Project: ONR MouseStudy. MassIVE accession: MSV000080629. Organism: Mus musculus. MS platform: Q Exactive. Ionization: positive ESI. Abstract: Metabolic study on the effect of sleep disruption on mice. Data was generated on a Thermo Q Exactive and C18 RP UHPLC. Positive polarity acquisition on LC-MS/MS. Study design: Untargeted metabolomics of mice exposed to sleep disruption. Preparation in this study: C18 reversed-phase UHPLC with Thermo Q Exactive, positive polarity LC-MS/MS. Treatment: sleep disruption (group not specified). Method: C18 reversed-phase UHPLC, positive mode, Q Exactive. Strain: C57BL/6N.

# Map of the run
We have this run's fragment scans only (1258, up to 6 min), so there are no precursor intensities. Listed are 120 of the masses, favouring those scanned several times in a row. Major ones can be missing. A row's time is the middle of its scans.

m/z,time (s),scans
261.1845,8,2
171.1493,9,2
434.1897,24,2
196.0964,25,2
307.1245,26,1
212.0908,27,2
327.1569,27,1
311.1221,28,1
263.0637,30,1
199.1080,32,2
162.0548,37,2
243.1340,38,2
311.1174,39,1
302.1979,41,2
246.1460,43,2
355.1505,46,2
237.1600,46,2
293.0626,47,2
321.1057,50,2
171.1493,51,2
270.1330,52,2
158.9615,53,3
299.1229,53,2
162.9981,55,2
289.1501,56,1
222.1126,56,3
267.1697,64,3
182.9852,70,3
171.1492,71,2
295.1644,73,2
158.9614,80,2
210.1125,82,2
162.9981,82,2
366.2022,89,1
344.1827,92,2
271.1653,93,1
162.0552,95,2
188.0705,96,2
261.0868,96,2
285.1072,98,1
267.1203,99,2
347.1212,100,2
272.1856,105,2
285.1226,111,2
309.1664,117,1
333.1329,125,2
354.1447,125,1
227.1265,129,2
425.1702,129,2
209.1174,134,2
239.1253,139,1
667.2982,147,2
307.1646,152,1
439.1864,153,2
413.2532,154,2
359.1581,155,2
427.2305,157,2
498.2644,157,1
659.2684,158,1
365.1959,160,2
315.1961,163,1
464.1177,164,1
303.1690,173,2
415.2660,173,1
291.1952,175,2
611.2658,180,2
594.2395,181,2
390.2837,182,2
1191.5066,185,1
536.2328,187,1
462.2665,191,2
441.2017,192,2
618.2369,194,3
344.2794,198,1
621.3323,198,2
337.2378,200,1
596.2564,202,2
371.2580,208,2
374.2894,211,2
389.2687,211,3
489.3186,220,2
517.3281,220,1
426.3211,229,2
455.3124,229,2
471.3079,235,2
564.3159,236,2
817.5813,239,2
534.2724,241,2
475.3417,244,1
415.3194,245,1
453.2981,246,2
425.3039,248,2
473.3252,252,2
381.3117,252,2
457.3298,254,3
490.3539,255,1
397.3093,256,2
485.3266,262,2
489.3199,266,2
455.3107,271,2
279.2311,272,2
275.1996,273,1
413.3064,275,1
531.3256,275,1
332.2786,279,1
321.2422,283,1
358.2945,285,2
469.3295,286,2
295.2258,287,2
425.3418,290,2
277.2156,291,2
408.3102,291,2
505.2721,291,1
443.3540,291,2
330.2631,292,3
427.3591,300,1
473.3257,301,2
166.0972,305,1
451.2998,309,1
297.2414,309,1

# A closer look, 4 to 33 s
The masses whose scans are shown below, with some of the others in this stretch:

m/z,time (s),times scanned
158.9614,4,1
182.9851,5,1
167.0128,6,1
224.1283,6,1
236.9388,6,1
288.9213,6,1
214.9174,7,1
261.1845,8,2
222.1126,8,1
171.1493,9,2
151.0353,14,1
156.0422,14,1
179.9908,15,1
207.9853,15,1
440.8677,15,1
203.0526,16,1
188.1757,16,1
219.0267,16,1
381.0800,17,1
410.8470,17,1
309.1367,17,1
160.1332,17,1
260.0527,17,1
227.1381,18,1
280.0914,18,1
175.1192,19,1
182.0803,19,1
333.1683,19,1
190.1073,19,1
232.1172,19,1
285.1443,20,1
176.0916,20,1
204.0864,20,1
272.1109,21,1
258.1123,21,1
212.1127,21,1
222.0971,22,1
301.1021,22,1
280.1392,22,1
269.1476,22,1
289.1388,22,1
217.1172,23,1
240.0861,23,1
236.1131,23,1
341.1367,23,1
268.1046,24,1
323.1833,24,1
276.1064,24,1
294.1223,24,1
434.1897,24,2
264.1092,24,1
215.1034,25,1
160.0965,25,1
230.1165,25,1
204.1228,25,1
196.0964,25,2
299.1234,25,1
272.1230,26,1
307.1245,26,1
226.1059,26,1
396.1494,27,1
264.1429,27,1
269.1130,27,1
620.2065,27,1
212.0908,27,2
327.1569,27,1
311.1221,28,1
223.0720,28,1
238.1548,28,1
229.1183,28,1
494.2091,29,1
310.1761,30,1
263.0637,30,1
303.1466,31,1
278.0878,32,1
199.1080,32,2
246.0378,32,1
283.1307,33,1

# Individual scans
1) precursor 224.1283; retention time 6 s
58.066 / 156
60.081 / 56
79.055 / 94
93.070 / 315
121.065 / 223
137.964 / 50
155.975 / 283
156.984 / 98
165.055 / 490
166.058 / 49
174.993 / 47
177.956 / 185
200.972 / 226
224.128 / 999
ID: Ion formula C12H18NO3+; adduct and structure open. (p = 1.00).
Peak assignments: 224.128 C12H18NO3+ precursor; 165.055 C9H9O3+; 121.065 C8H9O+; 93.070 C7H9+; 79.055 C6H7+; 60.081 C3H10N+; 58.066 C3H8N+

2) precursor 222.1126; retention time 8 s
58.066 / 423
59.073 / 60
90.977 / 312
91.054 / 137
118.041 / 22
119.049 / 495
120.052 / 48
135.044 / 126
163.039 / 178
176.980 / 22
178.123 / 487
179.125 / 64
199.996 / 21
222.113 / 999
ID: Ion formula C12H16NO3+; adduct and structure open. (p = 1.00).
Possible structures for C12H16NO3 [M]+ (probability): C[N+](C)(C)CC(=O)c1ccc(C(=O)O)cc1 (in silico) (0.09); C[N+](C)(C)C(C(=O)O)C(=O)c1ccccc1 (in silico) (0.07); other (0.84)
Peak assignments: 222.113 C12H16NO3+ precursor; 178.123 C11H16NO+; 163.039 C9H7O3+; 135.044 C8H7O2+; 119.049 C8H7O+; 91.054 C7H7+; 58.066 C3H8N+

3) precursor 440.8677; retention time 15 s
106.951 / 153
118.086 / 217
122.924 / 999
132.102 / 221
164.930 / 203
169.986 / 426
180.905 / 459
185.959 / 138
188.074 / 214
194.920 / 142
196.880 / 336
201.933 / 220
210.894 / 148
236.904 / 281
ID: Reads as inorganic or metal-containing ion. (p = 0.65)

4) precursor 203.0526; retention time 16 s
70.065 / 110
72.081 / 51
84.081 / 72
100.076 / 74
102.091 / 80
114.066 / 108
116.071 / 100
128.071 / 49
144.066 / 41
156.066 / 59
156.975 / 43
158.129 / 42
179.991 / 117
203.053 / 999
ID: No confident formula. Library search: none.

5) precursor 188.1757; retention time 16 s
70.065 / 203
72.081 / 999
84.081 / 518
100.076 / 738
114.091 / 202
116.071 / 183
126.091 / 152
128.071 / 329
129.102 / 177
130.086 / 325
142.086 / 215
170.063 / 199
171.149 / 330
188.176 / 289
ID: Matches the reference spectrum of N1-Acetylspermidine. Formula C9H21N3O, ion [M+H]+, structure CC(=O)NCCCNCCCCN.
Peak assignments: 188.176 C9H22N3O+ precursor; 171.149 C9H19N2O+; 129.102 C6H13N2O+; 114.091 C6H12NO+; 100.076 C5H10NO+; 84.081 C5H10N+; 72.081 C4H10N+; 70.065 C4H8N+

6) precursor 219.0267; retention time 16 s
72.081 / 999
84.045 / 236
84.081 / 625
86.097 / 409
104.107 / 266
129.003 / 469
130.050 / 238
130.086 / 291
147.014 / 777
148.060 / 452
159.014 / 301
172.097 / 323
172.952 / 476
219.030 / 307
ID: Small ions: 130.050 C5H8NO3+, 84.045 C4H6NO+. No confident formula. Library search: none.

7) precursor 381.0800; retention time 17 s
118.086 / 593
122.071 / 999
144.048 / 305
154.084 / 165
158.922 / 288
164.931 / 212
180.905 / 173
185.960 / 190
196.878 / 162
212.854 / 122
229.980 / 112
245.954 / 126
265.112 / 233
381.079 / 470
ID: Small ions: 118.086 C5H12NO2+. No confident formula. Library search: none.

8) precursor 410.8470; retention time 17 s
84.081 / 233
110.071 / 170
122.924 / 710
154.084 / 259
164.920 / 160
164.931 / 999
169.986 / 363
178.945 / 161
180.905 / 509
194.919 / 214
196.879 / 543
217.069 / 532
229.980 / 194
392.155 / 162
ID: Reads as inorganic or metal-containing ion. (p = 0.80)

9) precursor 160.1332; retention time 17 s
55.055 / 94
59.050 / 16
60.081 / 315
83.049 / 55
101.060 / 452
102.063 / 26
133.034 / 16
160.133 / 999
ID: Ion formula C8H18NO2+; adduct and structure open. (p = 1.00).
Peak assignments: 160.133 C8H18NO2+ precursor; 101.060 C5H9O2+; 83.049 C5H7O+; 60.081 C3H10N+; 55.055 C4H7+

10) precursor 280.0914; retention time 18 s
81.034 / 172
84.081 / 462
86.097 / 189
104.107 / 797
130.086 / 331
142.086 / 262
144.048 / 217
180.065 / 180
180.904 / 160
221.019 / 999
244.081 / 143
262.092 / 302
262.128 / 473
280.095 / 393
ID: Best structure, with high confidence: Glycero-3-phosphocholine, C[N+](C)(C)CCOP(=O)([O-])OCC(O)CO (C8H20NO6P, [M+Na]+). A better scan would help confirm this. (p = 0.91).
Possible structures for C8H20NO6P [M+Na]+ (probability): Glycero-3-phosphocholine, C[N+](C)(C)CCOP(=O)([O-])OCC(O)CO (0.91); other (0.09)
Peak assignments: 280.095 C8H20NNaO6P+ precursor; 221.019 C5H11NaO6P+; 142.086 C7H12NO2+; 130.086 C6H12NO2+; 104.107 C5H14NO+ choline; 86.097 C5H12N+; 84.081 C5H10N+; 81.034 C5H5O+

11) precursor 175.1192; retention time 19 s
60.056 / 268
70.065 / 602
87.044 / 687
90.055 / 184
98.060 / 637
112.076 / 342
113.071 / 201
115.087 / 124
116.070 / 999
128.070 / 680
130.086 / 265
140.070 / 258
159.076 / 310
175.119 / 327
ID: Ion formula C6H15N4O2+; adduct and structure open. (p = 1.00).
Peak assignments: 175.119 C6H15N4O2+ precursor; 116.070 C5H10NO2+; 115.087 C5H11N2O+; 113.071 C5H9N2O+; 98.060 C5H8NO+; 90.055 C3H8NO2+; 87.044 C4H7O2+; 70.065 C4H8N+

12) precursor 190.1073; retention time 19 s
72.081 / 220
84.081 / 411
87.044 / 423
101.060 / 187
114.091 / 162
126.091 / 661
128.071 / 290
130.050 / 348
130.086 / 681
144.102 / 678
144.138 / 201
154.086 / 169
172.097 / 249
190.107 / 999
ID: Ion formula C8H16NO4+; adduct and structure open. (p = 1.00).
Peak assignments: 190.107 C8H16NO4+ precursor; 172.097 C8H14NO3+; 154.086 C8H12NO2+; 144.102 C7H14NO2+; 130.086 C6H12NO2+; 130.050 C5H8NO3+; 128.071 C6H10NO2+; 126.091 C7H12NO+; 114.091 C6H12NO+; 101.060 C5H9O2+; 87.044 C4H7O2+; 84.081 C5H10N+; 72.081 C4H10N+

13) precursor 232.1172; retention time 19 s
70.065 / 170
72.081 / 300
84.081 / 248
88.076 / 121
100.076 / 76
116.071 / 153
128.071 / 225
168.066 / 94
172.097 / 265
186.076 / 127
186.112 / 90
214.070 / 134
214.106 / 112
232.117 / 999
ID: C10H18NO5+; most likely C10H17NO5 as [M+H]+. No structure assigned. (p = 0.84).
Peak assignments: 232.117 C10H18NO5+ precursor; 214.106 C10H16NO4+; 186.112 C9H16NO3+; 186.076 C8H12NO4+; 172.097 C8H14NO3+; 168.066 C8H10NO3+; 128.071 C6H10NO2+; 116.071 C5H10NO2+; 100.076 C5H10NO+; 88.076 C4H10NO+; 84.081 C5H10N+; 72.081 C4H10N+; 70.065 C4H8N+

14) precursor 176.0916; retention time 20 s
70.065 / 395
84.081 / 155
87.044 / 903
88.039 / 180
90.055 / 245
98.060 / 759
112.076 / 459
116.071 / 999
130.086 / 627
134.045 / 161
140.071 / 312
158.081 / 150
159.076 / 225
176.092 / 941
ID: C7H14NO4+; most likely C7H13NO4 as [M+H]+. No structure assigned. (p = 0.97).
Possible structures for C7H13NO4 [M+H]+ (probability): CC(CC(=O)O)NC(C)C(=O)O (0.14); other (0.86)
Peak assignments: 176.092 C7H14NO4+ precursor; 158.081 C7H12NO3+; 140.071 C7H10NO2+; 134.045 C4H8NO4+; 130.086 C6H12NO2+; 116.071 C5H10NO2+; 112.076 C6H10NO+; 98.060 C5H8NO+; 90.055 C3H8NO2+; 88.039 C3H6NO2+; 87.044 C4H7O2+; 84.081 C5H10N+; 70.065 C4H8N+

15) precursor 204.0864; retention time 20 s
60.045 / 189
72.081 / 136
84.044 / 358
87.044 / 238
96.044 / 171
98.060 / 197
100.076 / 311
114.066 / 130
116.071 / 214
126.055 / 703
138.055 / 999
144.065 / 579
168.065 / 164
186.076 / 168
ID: Ion formula C8H14NO5+; adduct and structure open. May be an in-source fragment. (p = 1.00).
Peak assignments: 186.076 C8H12NO4+; 168.065 C8H10NO3+; 144.065 C6H10NO3+; 138.055 C7H8NO2+; 126.055 C6H8NO2+; 116.071 C5H10NO2+; 100.076 C5H10NO+; 98.060 C5H8NO+; 96.044 C5H6NO+; 87.044 C4H7O2+; 84.044 C4H6NO+; 72.081 C4H10N+; 60.045 C2H6NO+

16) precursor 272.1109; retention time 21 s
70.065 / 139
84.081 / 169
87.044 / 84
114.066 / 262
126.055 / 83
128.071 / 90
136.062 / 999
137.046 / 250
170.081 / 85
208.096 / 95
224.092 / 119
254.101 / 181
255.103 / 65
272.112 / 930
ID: Tentative composition C10H19NNaO6+. Another ion of the same compound would help confirm this.

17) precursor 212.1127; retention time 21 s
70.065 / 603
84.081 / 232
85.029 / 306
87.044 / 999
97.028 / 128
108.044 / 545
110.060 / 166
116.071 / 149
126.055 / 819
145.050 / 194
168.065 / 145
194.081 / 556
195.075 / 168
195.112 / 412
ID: Ion formula C7H18NO6+; adduct and structure open. (p = 0.92).
Peak assignments: 145.050 C6H9O4+; 97.028 C5H5O2+; 87.044 C4H7O2+; 85.029 C4H5O2+

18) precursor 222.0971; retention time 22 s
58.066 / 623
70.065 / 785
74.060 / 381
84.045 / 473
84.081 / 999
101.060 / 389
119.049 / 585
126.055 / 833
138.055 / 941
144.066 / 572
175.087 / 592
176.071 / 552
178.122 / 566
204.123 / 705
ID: Likely N-acetylglucosamine, CC(=O)NC1C(O)OC(CO)C(O)C1O or a close isomer (C8H15NO6, [M+H]+). (p = 0.82).
Possible structures for C8H15NO6 [M+H]+ (probability): N-acetylglucosamine, CC(=O)NC1C(O)OC(CO)C(O)C1O (0.20); N-Acetyl-D-Mannosamine, CC(=O)NC(C=O)C(O)C(O)C(O)CO (0.15); CC(=O)NC1C(O)C(O)OC(CO)C1O (0.03); other (0.62)
Peak assignments: 144.066 C6H10NO3+; 138.055 C7H8NO2+; 126.055 C6H8NO2+; 101.060 C5H9O2+; 84.081 C5H10N+; 84.045 C4H6NO+; 74.060 C3H8NO+; 70.065 C4H8N+; 58.066 C3H8N+

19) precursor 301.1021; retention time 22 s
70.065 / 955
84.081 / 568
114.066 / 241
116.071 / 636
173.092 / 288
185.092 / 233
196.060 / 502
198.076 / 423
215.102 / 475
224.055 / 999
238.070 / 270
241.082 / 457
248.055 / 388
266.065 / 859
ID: Tentative composition C12H17N2O7+. (p = 0.69).
Peak assignments: 266.065 C12H12NO6+; 248.055 C12H10NO5+; 241.082 C10H13N2O5+; 238.070 C11H12NO5+; 224.055 C10H10NO5+; 215.102 C9H15N2O4+; 198.076 C9H12NO4+; 196.060 C9H10NO4+; 185.092 C8H13N2O3+; 173.092 C7H13N2O3+; 116.071 C5H10NO2+; 84.081 C5H10N+; 70.065 C4H8N+

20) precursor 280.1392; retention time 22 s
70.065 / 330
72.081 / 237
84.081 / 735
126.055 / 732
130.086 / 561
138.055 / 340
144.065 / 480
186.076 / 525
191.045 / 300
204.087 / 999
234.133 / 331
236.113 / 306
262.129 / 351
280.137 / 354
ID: C11H22NO7+; most likely C11H21NO7 as [M+H]+. No structure assigned. (p = 0.96).
Possible structures for C11H21NO7 [M+H]+ (probability): CC(C)C(NC(C=O)C(O)C(O)C(O)CO)C(=O)O (0.12); other (0.88)
Peak assignments: 280.137 C11H22NO7+ precursor; 262.129 C11H20NO6+; 236.113 C9H18NO6+; 234.133 C10H20NO5+; 204.087 C8H14NO5+; 186.076 C8H12NO4+; 144.065 C6H10NO3+; 138.055 C7H8NO2+; 130.086 C6H12NO2+; 126.055 C6H8NO2+; 84.081 C5H10N+; 72.081 C4H10N+; 70.065 C4H8N+

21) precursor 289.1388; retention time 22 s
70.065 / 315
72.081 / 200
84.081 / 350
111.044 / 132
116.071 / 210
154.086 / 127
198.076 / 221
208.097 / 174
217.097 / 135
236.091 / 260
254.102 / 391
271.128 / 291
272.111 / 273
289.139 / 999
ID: Tentative composition C12H21N2O6+. (p = 0.78).
Peak assignments: 289.139 C12H21N2O6+ precursor; 271.128 C12H19N2O5+; 254.102 C12H16NO5+; 236.091 C12H14NO4+; 217.097 C12H13N2O2+; 208.097 C11H14NO3+; 198.076 C9H12NO4+; 154.086 C8H12NO2+; 116.071 C5H10NO2+; 111.044 C6H7O2+; 84.081 C5H10N+; 72.081 C4H10N+; 70.065 C4H8N+

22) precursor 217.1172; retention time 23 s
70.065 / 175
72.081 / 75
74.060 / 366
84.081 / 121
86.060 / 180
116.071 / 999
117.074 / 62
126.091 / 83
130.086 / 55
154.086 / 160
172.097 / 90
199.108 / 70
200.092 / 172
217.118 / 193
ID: C9H17N2O4+; most likely C9H16N2O4 as [M+H]+. No structure assigned. (p = 0.98). Likely class: Carboxylic acids and derivatives.
Possible structures for C9H16N2O4 [M+H]+ (probability): H-thr-pro-oh, CC(O)C(N)C(=O)N1CCCC1C(=O)O (0.46); other (0.54)
Peak assignments: 217.118 C9H17N2O4+ precursor; 200.092 C9H14NO4+; 199.108 C9H15N2O3+; 172.097 C8H14NO3+; 154.086 C8H12NO2+; 130.086 C6H12NO2+; 126.091 C7H12NO+; 116.071 C5H10NO2+; 86.060 C4H8NO+; 84.081 C5H10N+; 74.060 C3H8NO+; 72.081 C4H10N+; 70.065 C4H8N+

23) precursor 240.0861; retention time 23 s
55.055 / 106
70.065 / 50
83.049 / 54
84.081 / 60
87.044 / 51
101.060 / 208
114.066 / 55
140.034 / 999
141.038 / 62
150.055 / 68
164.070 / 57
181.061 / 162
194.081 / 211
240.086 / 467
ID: C11H14NO5+; most likely C11H13NO5 as [M+H]+. No structure assigned. (p = 0.95).
Peak assignments: 240.086 C11H14NO5+ precursor; 194.081 C10H12NO3+; 164.070 C9H10NO2+; 150.055 C8H8NO2+; 140.034 C6H6NO3+; 101.060 C5H9O2+; 87.044 C4H7O2+; 84.081 C5H10N+; 83.049 C5H7O+; 70.065 C4H8N+; 55.055 C4H7+

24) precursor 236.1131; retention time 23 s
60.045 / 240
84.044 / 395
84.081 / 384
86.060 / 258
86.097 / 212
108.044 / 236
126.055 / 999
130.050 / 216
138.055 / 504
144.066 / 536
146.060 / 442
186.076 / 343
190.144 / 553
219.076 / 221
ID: Likely Methyl 2-acetamido-2-deoxy-glucopyranoside, COC1OC(CO)C(O)C(O)C1NC(C)=O or a close isomer (C9H17NO6, [M+H]+). (p = 0.78).
Possible structures for C9H17NO6 [M+H]+ (probability): Methyl 2-acetamido-2-deoxy-glucopyranoside, COC1OC(CO)C(O)C(O)C1NC(C)=O (0.27); COC1OC(CO)C(O)C(NC(C)=O)C1O (0.04); COC1OC(C(O)CO)C(O)C1NC(C)=O (0.03); other (0.66)
Peak assignments: 186.076 C8H12NO4+; 146.060 C9H8NO+; 144.066 C6H10NO3+; 138.055 C7H8NO2+; 130.050 C5H8NO3+; 126.055 C6H8NO2+; 108.044 C6H6NO+; 86.097 C5H12N+; 86.060 C4H8NO+; 84.081 C5H10N+; 84.044 C4H6NO+; 60.045 C2H6NO+

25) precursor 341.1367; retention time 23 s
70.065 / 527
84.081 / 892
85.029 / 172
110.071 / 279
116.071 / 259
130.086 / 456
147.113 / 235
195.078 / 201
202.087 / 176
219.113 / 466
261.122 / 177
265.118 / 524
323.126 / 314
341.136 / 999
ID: Mass differences fit H2O to 323.126. Small ions: 147.113 C6H15N2O2+, 116.071 C5H10NO2+, 85.029 C4H5O2+, 84.081 C5H10N+, 70.065 C4H8N+. Ranked ion formulas (unconfirmed): C15H22ClN4O3+, score 0.12; C16H17N6O3+, score 0.11. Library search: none.

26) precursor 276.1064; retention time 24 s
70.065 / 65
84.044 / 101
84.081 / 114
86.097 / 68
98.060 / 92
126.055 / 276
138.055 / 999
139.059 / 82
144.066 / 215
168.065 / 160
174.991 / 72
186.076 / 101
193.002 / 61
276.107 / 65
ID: [M+H-H2O]+ of C11H19NO8, probably N-Acetylmuramic Acid, CC(=O)NC1C(O)OC(CO)C(O)C1OC(C)C(=O)O. (p = 0.74).
Possible structures (probability): N-Acetylmuramic Acid, CC(=O)NC1C(O)OC(CO)C(O)C1OC(C)C(=O)O as [M+H-H2O]+ (0.74); CC(O)=NC1C2OCC(O2)C(O)C1OC(C)C(=O)O as [M+H]+ (0.13); other (0.13)
Peak assignments: 276.107 C11H18NO7+ precursor; 186.076 C8H12NO4+; 168.065 C8H10NO3+; 144.066 C6H10NO3+; 138.055 C7H8NO2+; 126.055 C6H8NO2+; 98.060 C5H8NO+; 86.097 C5H12N+; 84.081 C5H10N+; 84.044 C4H6NO+; 70.065 C4H8N+

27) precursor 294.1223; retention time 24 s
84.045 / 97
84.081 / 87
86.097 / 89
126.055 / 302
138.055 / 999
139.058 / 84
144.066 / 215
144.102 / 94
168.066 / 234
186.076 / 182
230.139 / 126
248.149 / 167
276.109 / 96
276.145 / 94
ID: Small ions: 144.066 C6H10NO3+, 86.097 C5H12N+, 84.081 C5H10N+, 84.045 C4H6NO+. No confident formula. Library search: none.

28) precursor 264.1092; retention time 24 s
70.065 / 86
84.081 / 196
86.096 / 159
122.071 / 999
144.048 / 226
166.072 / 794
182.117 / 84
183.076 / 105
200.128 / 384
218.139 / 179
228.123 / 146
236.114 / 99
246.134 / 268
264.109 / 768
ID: Tentative composition C10H18NO7+. A better scan would help confirm this.

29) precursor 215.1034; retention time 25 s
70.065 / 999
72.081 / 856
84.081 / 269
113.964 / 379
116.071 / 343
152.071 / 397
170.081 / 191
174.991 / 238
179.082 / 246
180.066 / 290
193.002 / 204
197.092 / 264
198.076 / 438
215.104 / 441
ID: C9H15N2O4+; most likely C9H14N2O4 as [M+H]+. No structure assigned. (p = 0.80).
Peak assignments: 215.104 C9H15N2O4+ precursor; 198.076 C9H12NO4+; 197.092 C9H13N2O3+; 180.066 C9H10NO3+; 179.082 C9H11N2O2+; 170.081 C8H12NO3+; 152.071 C8H10NO2+; 116.071 C5H10NO2+; 84.081 C5H10N+; 72.081 C4H10N+; 70.065 C4H8N+

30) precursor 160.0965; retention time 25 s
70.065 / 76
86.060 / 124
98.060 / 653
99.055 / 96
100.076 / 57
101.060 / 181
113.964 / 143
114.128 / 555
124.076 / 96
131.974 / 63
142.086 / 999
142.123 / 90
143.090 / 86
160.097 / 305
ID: C7H14NO3+; most likely C7H13NO3 as [M+H]+. No structure assigned. (p = 0.98).
Possible structures for C7H13NO3 [M+H]+ (probability): 1-(2,3-dihydroxypropyl)pyrrolidin-2-one, O=C1CCCN1CC(O)CO (in silico) (0.19); other (0.81)
Peak assignments: 160.097 C7H14NO3+ precursor; 142.086 C7H12NO2+; 124.076 C7H10NO+; 101.060 C5H9O2+; 100.076 C5H10NO+; 98.060 C5H8NO+; 86.060 C4H8NO+; 70.065 C4H8N+

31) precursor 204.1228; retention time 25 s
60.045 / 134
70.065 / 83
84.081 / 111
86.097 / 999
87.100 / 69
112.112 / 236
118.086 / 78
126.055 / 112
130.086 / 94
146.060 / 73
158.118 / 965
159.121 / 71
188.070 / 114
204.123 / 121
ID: Ion formula C9H18NO4+; adduct and structure open. (p = 1.00).
Peak assignments: 204.123 C9H18NO4+ precursor; 158.118 C8H16NO2+; 130.086 C6H12NO2+; 126.055 C6H8NO2+; 118.086 C5H12NO2+; 112.112 C7H14N+; 86.097 C5H12N+; 84.081 C5H10N+; 70.065 C4H8N+; 60.045 C2H6NO+

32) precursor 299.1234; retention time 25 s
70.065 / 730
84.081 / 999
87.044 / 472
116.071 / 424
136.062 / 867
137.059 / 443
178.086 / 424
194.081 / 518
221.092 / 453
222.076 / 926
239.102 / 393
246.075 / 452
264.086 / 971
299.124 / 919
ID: Ion formula C13H19N2O6+; adduct and structure open. (p = 0.99).
Peak assignments: 299.124 C13H19N2O6+ precursor; 264.086 C13H14NO5+; 246.075 C13H12NO4+; 239.102 C11H15N2O4+; 222.076 C11H12NO4+; 221.092 C11H13N2O3+; 194.081 C10H12NO3+; 178.086 C10H12NO2+; 137.059 C8H9O2+; 116.071 C5H10NO2+; 87.044 C4H7O2+; 84.081 C5H10N+; 70.065 C4H8N+

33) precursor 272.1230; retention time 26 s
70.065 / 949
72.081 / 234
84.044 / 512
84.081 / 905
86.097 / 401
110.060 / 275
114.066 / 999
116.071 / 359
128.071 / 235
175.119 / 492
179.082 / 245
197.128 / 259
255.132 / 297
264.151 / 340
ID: Small ions: 116.071 C5H10NO2+, 86.097 C5H12N+, 84.081 C5H10N+, 84.044 C4H6NO+, 72.081 C4H10N+, 70.065 C4H8N+. Ranked ion formulas (unconfirmed): C11H18N3O5+, score 0.12. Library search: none.

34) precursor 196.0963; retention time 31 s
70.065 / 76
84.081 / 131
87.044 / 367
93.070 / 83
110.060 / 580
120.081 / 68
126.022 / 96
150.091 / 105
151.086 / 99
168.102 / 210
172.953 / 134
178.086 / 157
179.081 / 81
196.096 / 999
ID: C10H14NO3+; most likely C10H13NO3 as [M+H]+. No structure assigned. (p = 0.80).
Peak assignments: 196.096 C10H14NO3+ precursor; 178.086 C10H12NO2+; 168.102 C9H14NO2+; 150.091 C9H12NO+; 120.081 C8H10N+; 110.060 C6H8NO+; 93.070 C7H9+; 87.044 C4H7O2+; 84.081 C5H10N+; 70.065 C4H8N+

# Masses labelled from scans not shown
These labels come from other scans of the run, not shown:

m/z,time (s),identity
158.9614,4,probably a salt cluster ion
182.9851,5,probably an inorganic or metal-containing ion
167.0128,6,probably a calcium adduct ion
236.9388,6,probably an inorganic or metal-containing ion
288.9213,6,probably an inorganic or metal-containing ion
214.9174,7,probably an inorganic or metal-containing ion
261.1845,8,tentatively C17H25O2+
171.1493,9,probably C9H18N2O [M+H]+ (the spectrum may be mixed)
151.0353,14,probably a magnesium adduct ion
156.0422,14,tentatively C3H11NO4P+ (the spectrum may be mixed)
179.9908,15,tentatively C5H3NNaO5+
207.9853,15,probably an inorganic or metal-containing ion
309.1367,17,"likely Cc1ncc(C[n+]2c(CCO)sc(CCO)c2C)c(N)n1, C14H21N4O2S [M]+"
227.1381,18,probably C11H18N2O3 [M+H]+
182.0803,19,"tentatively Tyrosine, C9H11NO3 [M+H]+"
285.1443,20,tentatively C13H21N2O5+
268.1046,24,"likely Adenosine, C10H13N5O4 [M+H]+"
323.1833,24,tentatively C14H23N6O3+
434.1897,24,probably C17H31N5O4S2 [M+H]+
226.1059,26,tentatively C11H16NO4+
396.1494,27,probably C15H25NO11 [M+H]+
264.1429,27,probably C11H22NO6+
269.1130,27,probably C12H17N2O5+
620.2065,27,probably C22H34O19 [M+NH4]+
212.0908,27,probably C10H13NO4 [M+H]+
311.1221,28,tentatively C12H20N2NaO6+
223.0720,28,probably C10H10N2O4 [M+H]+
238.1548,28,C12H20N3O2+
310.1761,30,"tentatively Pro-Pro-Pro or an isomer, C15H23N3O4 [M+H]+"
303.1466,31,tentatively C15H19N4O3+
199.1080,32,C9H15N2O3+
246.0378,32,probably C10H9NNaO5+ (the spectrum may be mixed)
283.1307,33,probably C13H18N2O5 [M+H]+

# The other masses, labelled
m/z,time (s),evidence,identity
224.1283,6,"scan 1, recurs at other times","C12H18NO3+ (perhaps background, or a peak's tail)"
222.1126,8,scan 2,C12H16NO3+
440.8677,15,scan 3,probably an inorganic or metal-containing ion
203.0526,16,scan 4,no label
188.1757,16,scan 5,"putatively N1-Acetylspermidine, C9H21N3O [M+H]+"
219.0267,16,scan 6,no label
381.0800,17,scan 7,no label
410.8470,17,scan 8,probably an inorganic or metal-containing ion
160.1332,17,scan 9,C8H18NO2+
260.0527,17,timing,probably [M+K]+ of the molecule that gives 222.0971 (likely N-acetylglucosamine or an isomer)
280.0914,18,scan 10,"likely Glycero-3-phosphocholine, C8H20NO6P [M+Na]+"
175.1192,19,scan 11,C6H15N4O2+
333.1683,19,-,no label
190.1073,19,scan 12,C8H16NO4+
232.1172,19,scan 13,probably C10H17NO5 [M+H]+
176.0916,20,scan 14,probably C7H13NO4 [M+H]+
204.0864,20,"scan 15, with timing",probably [M+H-H2O]+ of the molecule that gives 222.0971 (likely N-acetylglucosamine or an isomer)
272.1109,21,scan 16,tentatively C10H19NNaO6+
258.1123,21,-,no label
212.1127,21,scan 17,C7H18NO6+
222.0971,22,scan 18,"likely N-acetylglucosamine or an isomer, C8H15NO6 [M+H]+"
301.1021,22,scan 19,tentatively C12H17N2O7+
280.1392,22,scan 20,probably C11H21NO7 [M+H]+
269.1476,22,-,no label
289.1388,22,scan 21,tentatively C12H21N2O6+
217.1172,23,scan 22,probably C9H16N2O4 [M+H]+
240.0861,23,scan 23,probably C11H13NO5 [M+H]+
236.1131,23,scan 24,"likely Methyl 2-acetamido-2-deoxy-glucopyranoside or an isomer, C9H17NO6 [M+H]+"
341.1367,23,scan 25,no label
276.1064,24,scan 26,"likely N-Acetylmuramic Acid, C11H19NO8 [M+H-H2O]+"
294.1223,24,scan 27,no label
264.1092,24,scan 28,tentatively C10H18NO7+
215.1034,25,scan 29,probably C9H14N2O4 [M+H]+
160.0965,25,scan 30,probably C7H13NO3 [M+H]+
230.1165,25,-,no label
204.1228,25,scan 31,C9H18NO4+
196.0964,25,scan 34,probably C10H13NO3 [M+H]+
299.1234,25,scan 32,C13H19N2O6+
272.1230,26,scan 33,no label
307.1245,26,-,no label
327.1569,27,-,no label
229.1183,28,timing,probably [M+NH4]+ of the molecule that gives 212.0908 (C10H13NO4)
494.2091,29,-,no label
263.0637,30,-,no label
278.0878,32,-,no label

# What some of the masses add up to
- At 22 s, 3 masses probably come from one molecule, likely N-acetylglucosamine or an isomer (C8H15NO6): 222.0971 [M+H]+, 260.0527 [M+K]+ and 204.0864 [M+H-H2O]+.
- At 27 s, 2 masses probably come from one molecule, C10H13NO4: 212.0908 [M+H]+ and 229.1183 [M+NH4]+.